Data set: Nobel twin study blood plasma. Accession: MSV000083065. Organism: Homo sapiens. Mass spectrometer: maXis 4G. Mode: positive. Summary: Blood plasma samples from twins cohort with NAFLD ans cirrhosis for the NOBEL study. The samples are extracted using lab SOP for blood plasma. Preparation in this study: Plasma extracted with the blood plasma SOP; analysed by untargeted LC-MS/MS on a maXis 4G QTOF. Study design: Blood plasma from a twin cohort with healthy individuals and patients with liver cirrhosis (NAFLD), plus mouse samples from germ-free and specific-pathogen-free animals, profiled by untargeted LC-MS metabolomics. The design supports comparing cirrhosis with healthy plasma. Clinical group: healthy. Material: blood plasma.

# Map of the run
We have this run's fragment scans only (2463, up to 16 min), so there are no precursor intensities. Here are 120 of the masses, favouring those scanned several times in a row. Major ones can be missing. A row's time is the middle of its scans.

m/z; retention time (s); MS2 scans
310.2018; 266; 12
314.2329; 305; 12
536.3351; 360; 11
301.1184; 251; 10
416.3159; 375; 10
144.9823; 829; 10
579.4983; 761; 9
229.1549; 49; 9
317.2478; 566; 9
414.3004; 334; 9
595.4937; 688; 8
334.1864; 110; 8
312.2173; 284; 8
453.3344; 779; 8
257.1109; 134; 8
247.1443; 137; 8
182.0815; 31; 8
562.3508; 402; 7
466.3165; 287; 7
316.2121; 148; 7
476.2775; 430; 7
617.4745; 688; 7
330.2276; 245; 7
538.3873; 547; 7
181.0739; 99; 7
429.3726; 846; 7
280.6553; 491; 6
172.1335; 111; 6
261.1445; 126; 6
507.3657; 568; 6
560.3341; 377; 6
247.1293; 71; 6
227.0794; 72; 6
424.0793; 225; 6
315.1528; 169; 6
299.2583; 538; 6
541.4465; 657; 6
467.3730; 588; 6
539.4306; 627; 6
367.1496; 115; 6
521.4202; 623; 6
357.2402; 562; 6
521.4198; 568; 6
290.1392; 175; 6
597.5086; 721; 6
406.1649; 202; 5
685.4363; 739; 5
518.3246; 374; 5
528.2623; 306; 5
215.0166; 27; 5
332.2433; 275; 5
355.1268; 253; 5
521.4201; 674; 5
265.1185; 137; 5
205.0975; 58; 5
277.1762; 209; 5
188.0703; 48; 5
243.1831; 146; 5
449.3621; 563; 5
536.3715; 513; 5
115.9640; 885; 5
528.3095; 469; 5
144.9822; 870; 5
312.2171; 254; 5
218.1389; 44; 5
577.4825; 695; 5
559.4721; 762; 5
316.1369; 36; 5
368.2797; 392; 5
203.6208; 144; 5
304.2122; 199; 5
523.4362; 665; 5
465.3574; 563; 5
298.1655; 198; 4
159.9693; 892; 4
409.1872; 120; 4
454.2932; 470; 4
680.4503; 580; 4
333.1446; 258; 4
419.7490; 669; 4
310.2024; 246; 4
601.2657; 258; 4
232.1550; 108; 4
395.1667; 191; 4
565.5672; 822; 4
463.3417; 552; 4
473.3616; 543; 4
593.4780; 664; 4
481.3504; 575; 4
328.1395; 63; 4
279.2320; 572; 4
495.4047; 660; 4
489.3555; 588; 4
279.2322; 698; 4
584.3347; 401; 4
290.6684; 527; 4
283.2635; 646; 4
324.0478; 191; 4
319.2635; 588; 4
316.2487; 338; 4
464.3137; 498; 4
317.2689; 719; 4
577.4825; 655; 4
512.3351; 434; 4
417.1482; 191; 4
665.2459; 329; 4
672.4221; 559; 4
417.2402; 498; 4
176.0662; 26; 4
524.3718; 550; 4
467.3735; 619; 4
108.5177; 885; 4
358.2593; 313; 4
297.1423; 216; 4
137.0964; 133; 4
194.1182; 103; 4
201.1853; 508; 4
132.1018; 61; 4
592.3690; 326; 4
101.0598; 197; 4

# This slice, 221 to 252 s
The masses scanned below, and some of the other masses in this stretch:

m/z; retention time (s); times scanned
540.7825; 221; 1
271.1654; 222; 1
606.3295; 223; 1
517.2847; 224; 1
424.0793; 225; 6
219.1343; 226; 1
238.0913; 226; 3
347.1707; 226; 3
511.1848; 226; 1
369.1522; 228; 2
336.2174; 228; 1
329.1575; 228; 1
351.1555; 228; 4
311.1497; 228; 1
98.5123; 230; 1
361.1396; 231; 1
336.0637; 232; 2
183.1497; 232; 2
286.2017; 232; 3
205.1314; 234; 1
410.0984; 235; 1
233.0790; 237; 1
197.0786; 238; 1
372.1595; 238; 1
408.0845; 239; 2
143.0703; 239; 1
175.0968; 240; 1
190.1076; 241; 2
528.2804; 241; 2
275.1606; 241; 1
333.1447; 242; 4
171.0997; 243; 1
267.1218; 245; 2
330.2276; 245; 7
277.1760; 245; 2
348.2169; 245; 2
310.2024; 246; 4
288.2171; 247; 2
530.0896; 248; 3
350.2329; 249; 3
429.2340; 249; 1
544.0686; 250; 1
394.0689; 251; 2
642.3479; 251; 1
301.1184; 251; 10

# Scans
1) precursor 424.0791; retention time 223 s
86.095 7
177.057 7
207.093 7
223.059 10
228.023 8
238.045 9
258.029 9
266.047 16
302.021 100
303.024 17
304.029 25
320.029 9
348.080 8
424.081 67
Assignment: Tentatively CCOC(=O)c1c(COCC(=O)O)nc(CO)c(C(=O)O)c1-c1ccccc1Cl or a related isomer (C19H18ClNO8, [M+H]+). Class: Benzene and substituted derivatives. A better scan would help confirm this.
Candidates for C19H18ClNO8 [M+H]+, with the chance of each: CCOC(=O)c1c(COCC(=O)O)nc(CO)c(C(=O)O)c1-c1ccccc1Cl (22%) | CCOC(=O)c1c(COCC(=O)O)nc(C)c(C(=O)O)c1-c1c(O)cccc1Cl (in silico) (3%) | not listed (75%)
Peak assignments: 207.093 C13H16Cl+ | 302.021 C15H9ClNO4+ (loss of C4H10O4) | 424.081 C19H19ClNO8+ (precursor)

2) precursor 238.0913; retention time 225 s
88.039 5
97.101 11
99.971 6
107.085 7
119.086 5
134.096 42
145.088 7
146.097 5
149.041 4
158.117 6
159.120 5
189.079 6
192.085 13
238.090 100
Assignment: Losses from the precursor: CH2O2 to 192.085. Fragments with one fitting formula: 146.097 C10H12N+, 119.086 C9H11+, 97.101 C7H13+, 88.039 C3H6NO2+.

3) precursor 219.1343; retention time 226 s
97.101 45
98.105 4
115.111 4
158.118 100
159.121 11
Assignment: Tentatively Meprobamate, CCCC(C)(COC(N)=O)COC(N)=O or a related isomer (C9H18N2O4, [M+H]+). Class: Carboxylic acids and derivatives.
Candidates for C9H18N2O4 [M+H]+, with the chance of each: Meprobamate, CCCC(C)(COC(N)=O)COC(N)=O (37%) | [2-(carbamoyloxymethyl)-2-ethylbutyl] carbamate, CCC(CC)(COC(N)=O)COC(N)=O (6%) | (5-carbamoyloxy-4,4-dimethylpentyl) carbamate, CC(C)(CCCOC(N)=O)COC(N)=O (3%) | [2-(carbamoyloxymethyl)-3-methylpentyl] carbamate, CCC(C)C(COC(N)=O)COC(N)=O (3%) | not listed (51%)
Peak assignments: 97.101 C7H13+ (loss of C2H6N2O4) | 115.111 C7H15O+ (loss of C2H4N2O3) | 158.118 C8H16NO2+ (loss of CH3NO2)

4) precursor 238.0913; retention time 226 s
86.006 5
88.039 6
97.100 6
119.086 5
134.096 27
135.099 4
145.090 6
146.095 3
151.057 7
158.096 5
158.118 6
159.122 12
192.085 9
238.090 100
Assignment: Losses from the precursor: CH2O2 to 192.085. Fragments with one fitting formula: 134.096 C9H12N+, 119.086 C9H11+.

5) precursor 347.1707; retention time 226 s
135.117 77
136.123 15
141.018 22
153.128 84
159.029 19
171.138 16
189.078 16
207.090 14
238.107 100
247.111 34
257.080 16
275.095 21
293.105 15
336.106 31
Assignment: Tentative composition C16H27O8+.

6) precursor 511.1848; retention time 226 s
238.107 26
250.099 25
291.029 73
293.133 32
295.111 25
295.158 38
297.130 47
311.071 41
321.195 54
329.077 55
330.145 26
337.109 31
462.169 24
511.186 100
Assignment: Not annotated.

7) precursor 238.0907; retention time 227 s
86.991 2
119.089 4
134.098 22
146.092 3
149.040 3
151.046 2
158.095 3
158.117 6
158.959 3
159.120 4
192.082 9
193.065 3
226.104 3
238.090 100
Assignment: Ion formula C12H16NO2S+; adduct and structure open. A better scan would help confirm this.

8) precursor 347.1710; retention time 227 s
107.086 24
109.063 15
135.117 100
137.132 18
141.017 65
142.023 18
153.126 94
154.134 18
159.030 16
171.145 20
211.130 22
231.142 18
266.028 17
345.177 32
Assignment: Tentative composition C16H27O8+. Much of the strong signal is not assigned to this ion.

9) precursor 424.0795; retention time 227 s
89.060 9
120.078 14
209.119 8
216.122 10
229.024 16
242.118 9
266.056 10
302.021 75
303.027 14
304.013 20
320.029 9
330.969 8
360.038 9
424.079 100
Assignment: Tentative composition C19H19ClNO8+. Class: Benzene and substituted derivatives.
Candidates for C19H18ClNO8 [M+H]+, with the chance of each: CCOC(=O)c1c(COCC(=O)O)nc(C)c(C(=O)O)c1-c1ccc(O)cc1Cl (in silico) (8%) | CCOC(=O)c1c(COCC(=O)O)nc(C)c(C(=O)O)c1-c1c(O)cccc1Cl (in silico) (6%) | CCOC(=O)c1c(COCC(=O)O)nc(CO)c(C(=O)O)c1-c1ccccc1Cl (6%) | not listed (80%)
Peak assignments: 89.060 C4H9O2+ | 209.119 C15H15N+• | 242.118 C15H16NO2+ (loss of C4H3ClO6) | 302.021 C15H9ClNO4+ (loss of C4H10O4) | 304.013 C15H9ClO5+• | 320.029 C12H13ClO8+• | 424.079 C19H19ClNO8+ (precursor)

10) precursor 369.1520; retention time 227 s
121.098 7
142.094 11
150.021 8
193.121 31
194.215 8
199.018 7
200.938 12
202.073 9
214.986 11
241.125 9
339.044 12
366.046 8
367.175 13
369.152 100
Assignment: Tentative composition C16H26NaO8+.

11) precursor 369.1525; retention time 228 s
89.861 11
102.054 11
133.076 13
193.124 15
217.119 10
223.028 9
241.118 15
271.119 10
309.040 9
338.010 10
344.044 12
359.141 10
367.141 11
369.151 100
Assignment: Tentative composition C16H26NaO8+. A better scan would help confirm this.

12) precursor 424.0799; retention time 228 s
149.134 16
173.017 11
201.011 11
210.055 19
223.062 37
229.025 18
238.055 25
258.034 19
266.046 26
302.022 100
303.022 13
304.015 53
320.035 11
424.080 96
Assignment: Tentatively CCOC(=O)c1c(COCC(=O)O)nc(CO)c(C(=O)O)c1-c1ccccc1Cl or a related isomer (C19H18ClNO8, [M+H]+). Class: Benzene and substituted derivatives. A better scan would help confirm this.
Candidates for C19H18ClNO8 [M+H]+, with the chance of each: CCOC(=O)c1c(COCC(=O)O)nc(CO)c(C(=O)O)c1-c1ccccc1Cl (22%) | CCOC(=O)c1c(COCC(=O)O)nc(C)c(C(=O)O)c1-c1c(O)cccc1Cl (in silico) (3%) | not listed (75%)
Peak assignments: 201.011 C12H6ClO+ | 210.055 C13H8NO2+ | 238.055 C7H12NO8+ (loss of C12H7Cl) | 302.022 C15H9ClNO4+ (loss of C4H10O4) | 304.015 C15H9ClO5+• | 424.080 C19H19ClNO8+ (precursor)

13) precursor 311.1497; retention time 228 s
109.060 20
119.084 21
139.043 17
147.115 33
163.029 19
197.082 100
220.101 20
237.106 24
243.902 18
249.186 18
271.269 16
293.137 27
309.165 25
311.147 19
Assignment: Tentative composition C16H23O6+. A better scan would help confirm this. Much of the strong signal is not assigned to this ion.

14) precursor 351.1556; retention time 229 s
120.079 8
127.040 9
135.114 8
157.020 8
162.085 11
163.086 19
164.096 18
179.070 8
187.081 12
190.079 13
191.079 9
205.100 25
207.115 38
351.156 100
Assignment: Tentative composition C17H23N2O6+. A better scan would help confirm this.

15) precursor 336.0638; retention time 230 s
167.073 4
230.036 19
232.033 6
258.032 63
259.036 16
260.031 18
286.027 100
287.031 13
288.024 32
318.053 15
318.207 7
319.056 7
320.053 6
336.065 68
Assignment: Tentatively COC(=O)c1c(C)nc(CO)c(C(=O)O)c1-c1ccccc1Cl or a related isomer (C16H14ClNO5, [M+H]+). Class: Benzene and substituted derivatives.
Candidates for C16H14ClNO5 [M+H]+, with the chance of each: COC(=O)c1c(C)nc(CO)c(C(=O)O)c1-c1ccccc1Cl (47%) | COC(=O)c1c(CO)nc(C)c(C(=O)O)c1-c1ccccc1Cl (in silico) (6%) | not listed (47%)
Peak assignments: 230.036 C13H9ClNO+ (loss of C3H6O4) | 258.032 C14H9ClNO2+ (loss of C2H6O3) | 286.027 C15H9ClNO3+ | 318.053 C16H13ClNO4+ (loss of H2O) | 336.065 C16H15ClNO5+ (precursor)

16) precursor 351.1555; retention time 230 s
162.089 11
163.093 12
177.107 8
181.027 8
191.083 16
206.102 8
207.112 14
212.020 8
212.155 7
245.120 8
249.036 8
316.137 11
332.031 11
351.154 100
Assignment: Tentative composition C17H23N2O6+. A better scan would help confirm this.

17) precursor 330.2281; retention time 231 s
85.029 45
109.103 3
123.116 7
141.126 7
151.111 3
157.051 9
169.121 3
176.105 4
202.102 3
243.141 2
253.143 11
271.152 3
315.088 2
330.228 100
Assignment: Tentative composition C17H32NO5+. Class: Fatty Acyls.
Peak assignments: 85.029 C4H5O2+ | 123.116 C9H15+ | 253.143 C14H21O4+ | 330.228 C17H32NO5+ (precursor)

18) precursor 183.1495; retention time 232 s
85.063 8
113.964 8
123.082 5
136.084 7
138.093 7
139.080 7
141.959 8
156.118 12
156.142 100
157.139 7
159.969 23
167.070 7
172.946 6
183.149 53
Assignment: Ion formula C10H19N2O+; adduct and structure open. A better scan would help confirm this. Much of the strong signal is not assigned to this ion.

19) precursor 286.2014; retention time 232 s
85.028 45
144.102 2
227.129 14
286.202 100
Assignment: Ion formula C15H28NO4+; adduct and structure open. Class: Fatty Acyls.
Peak assignments: 85.028 C4H5O2+ | 144.102 C7H14NO2+ (loss of C8H14O2) | 286.202 C15H28NO4+ (precursor)

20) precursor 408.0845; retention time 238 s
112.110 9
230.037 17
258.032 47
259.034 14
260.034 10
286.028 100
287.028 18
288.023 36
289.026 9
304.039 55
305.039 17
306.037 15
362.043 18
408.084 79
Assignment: Tentatively CCOC(=O)c1c(COCC(=O)O)nc(C)c(C(=O)O)c1-c1ccccc1Cl or a related isomer (C19H18ClNO7, [M+H]+). Class: Benzene and substituted derivatives.
Candidates for C19H18ClNO7 [M+H]+, with the chance of each: CCOC(=O)c1c(COCC(=O)O)nc(C)c(C(=O)O)c1-c1ccccc1Cl (41%) | not listed (59%)
Peak assignments: 230.037 C13H9ClNO+ (loss of C6H10O6) | 258.032 C14H9ClNO2+ (loss of C5H10O5) | 286.028 C15H9ClNO3+ (loss of C4H10O4) | 362.043 C17H13ClNO6+ (loss of C2H6O) | 408.084 C19H19ClNO7+ (precursor)

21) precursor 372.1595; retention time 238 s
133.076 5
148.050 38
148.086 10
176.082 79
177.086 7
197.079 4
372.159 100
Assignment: [M+H]+ of Trazodone (C19H22ClN5O); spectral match. O=c1n(CCCN2CCN(c3cccc(Cl)c3)CC2)nc2ccccn12. Belongs to Organoheterocyclic compounds > Diazinanes.
Peak assignments: 133.076 C8H9N2+ | 148.050 C7H6N3O+ (*Cn1nc2ccccn2c1=O) | 148.086 C8H10N3+ | 176.082 C9H10N3O+ (*CCCn1nc2ccccn2c1=O) | 372.159 C19H23ClN5O+ (precursor)

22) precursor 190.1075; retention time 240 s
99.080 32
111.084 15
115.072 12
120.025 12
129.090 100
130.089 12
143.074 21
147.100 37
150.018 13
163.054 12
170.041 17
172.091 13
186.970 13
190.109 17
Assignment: Ion formula C8H16NO4+; adduct and structure open.

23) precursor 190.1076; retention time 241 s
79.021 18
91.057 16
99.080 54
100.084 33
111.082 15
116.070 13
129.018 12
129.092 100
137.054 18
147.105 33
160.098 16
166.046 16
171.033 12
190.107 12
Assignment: Ion formula C8H16NO4+; adduct and structure open. Much of the strong signal is not assigned to this ion.

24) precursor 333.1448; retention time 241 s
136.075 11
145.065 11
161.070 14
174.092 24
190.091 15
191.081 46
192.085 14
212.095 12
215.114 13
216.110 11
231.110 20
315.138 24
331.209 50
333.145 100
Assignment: Ion formula C17H21N2O5+; adduct and structure open. A better scan would help confirm this.

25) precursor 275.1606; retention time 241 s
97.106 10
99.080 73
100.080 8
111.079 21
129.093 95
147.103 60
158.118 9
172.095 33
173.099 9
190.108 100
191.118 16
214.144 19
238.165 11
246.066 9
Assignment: Likely formula C12H22N2O5 ([M+H]+, ion C12H23N2O5+).

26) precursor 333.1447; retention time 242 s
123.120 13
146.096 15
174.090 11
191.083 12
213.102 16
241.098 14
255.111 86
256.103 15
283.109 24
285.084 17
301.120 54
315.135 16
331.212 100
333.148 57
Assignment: Losses from the precursor: H2O to 315.135.

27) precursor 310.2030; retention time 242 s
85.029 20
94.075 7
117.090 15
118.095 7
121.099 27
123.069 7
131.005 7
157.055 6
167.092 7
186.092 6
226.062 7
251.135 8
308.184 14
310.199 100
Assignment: Fragments with one fitting formula: 85.029 C4H5O2+.

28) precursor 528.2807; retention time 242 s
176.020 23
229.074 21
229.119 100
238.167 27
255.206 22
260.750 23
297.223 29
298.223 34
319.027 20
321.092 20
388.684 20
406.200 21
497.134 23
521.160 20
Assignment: No confident match or formula.

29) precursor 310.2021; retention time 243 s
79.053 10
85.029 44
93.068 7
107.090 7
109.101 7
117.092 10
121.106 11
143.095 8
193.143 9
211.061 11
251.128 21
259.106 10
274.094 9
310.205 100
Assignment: Formula candidates: C17H28NO4+ 0.09. Losses from the precursor: C3H9N to 251.128. Fragments with one fitting formula: 109.101 C8H13+, 85.029 C4H5O2+.

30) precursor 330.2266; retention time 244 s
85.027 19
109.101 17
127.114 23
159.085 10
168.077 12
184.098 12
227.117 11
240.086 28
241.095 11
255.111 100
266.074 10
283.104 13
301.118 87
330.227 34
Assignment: Tentative composition C17H32NO5+. A better scan would help confirm this. Much of the strong signal is not assigned to this ion.

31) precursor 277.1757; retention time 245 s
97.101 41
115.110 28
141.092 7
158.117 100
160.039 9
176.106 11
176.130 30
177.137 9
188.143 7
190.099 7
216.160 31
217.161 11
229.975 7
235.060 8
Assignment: Likely formula C12H24N2O5 ([M+H]+, ion C12H25N2O5+). Class: Carboxylic acids and derivatives.
Candidates for C12H24N2O5 [M+H]+, with the chance of each: CCCC(C)(COC(N)=O)COC(=O)NC(C)CO (in silico) (21%) | CCCC(C)(COC(N)=O)COC(=O)NC(C)(C)O (5%) | not listed (74%)
Peak assignments: 97.101 C7H13+ (loss of C5H12N2O5) | 141.092 C8H13O2+ (loss of C4H12N2O3) | 158.117 C8H16NO2+ (loss of C4H9NO3) | 216.160 C11H22NO3+ (loss of CH3NO2)

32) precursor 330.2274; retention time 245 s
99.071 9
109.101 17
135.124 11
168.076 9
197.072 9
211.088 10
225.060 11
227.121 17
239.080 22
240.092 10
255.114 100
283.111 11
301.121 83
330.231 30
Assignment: Tentative composition C17H32NO5+. This ion alone may not settle the call. Much of the strong signal is not assigned to this ion.

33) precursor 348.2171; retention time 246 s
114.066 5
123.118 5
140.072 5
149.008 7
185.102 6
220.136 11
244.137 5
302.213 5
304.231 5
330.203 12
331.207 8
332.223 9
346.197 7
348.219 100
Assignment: Ion formula C20H30NO4+; adduct and structure open.

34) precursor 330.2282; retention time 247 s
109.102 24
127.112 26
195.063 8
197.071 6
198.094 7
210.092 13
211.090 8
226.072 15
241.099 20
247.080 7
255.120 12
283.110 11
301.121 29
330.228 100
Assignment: Fragments with one fitting formula: 127.112 C8H15O+, 109.102 C8H13+.

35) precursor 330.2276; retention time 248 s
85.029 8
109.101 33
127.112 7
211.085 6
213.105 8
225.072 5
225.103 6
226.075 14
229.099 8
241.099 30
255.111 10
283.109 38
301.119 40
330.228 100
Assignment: Tentative composition C17H32NO5+.

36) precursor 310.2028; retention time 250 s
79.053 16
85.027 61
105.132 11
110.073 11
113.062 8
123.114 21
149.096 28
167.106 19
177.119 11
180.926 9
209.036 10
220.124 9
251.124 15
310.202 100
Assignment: Ion formula C17H28NO4+; adduct and structure open. A better scan would help confirm this.

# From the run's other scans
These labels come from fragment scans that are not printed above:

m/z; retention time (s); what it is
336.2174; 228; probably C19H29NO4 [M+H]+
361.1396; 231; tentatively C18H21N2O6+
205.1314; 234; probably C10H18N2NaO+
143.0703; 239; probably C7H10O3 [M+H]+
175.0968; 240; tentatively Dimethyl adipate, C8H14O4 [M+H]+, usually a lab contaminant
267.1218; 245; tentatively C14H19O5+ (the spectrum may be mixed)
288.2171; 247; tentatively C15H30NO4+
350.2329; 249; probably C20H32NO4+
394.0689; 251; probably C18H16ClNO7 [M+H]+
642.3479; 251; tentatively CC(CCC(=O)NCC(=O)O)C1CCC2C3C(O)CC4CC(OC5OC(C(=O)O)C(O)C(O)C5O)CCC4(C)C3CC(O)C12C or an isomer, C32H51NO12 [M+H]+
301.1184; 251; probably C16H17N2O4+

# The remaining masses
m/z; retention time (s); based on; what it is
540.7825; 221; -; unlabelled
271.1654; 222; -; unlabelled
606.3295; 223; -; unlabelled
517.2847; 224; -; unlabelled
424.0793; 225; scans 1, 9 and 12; tentatively CCOC(=O)c1c(COCC(=O)O)nc(CO)c(C(=O)O)c1-c1ccccc1Cl or an isomer, C19H18ClNO8 [M+H]+
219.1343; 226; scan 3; tentatively Meprobamate or an isomer, C9H18N2O4 [M+H]+
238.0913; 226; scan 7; probably C12H16NO2S+
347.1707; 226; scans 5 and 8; tentatively C16H27O8+
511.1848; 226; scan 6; unlabelled
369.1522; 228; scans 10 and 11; tentatively C16H26NaO8+
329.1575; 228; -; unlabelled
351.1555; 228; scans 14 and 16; tentatively C17H23N2O6+
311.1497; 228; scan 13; tentatively C16H23O6+ (the spectrum may be mixed)
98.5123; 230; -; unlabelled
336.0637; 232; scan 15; tentatively COC(=O)c1c(C)nc(CO)c(C(=O)O)c1-c1ccccc1Cl or an isomer, C16H14ClNO5 [M+H]+
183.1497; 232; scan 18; probably C10H19N2O+ (the spectrum may be mixed)
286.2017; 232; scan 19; C15H28NO4+
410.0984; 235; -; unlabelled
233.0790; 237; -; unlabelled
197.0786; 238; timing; probably [M+Na]+ of the molecule that gives 175.0968 (tentatively Dimethyl adipate), usually a lab contaminant
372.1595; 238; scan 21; putatively Trazodone, C19H22ClN5O [M+H]+
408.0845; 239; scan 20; tentatively CCOC(=O)c1c(COCC(=O)O)nc(C)c(C(=O)O)c1-c1ccccc1Cl or an isomer, C19H18ClNO7 [M+H]+
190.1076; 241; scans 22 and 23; probably C8H16NO4+
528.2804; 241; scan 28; unlabelled
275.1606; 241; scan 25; probably C12H22N2O5 [M+H]+
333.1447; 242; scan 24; probably C17H21N2O5+
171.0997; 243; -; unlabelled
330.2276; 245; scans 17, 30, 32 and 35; tentatively C17H32NO5+
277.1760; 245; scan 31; probably C12H24N2O5 [M+H]+
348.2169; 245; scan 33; probably C20H30NO4+
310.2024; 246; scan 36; probably C17H28NO4+
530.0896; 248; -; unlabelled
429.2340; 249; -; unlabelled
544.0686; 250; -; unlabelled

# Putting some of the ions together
- At 240 s, 2 masses probably come from one molecule, tentatively Dimethyl adipate (C8H14O4), usually a lab contaminant: 175.0968 [M+H]+ and 197.0786 [M+Na]+.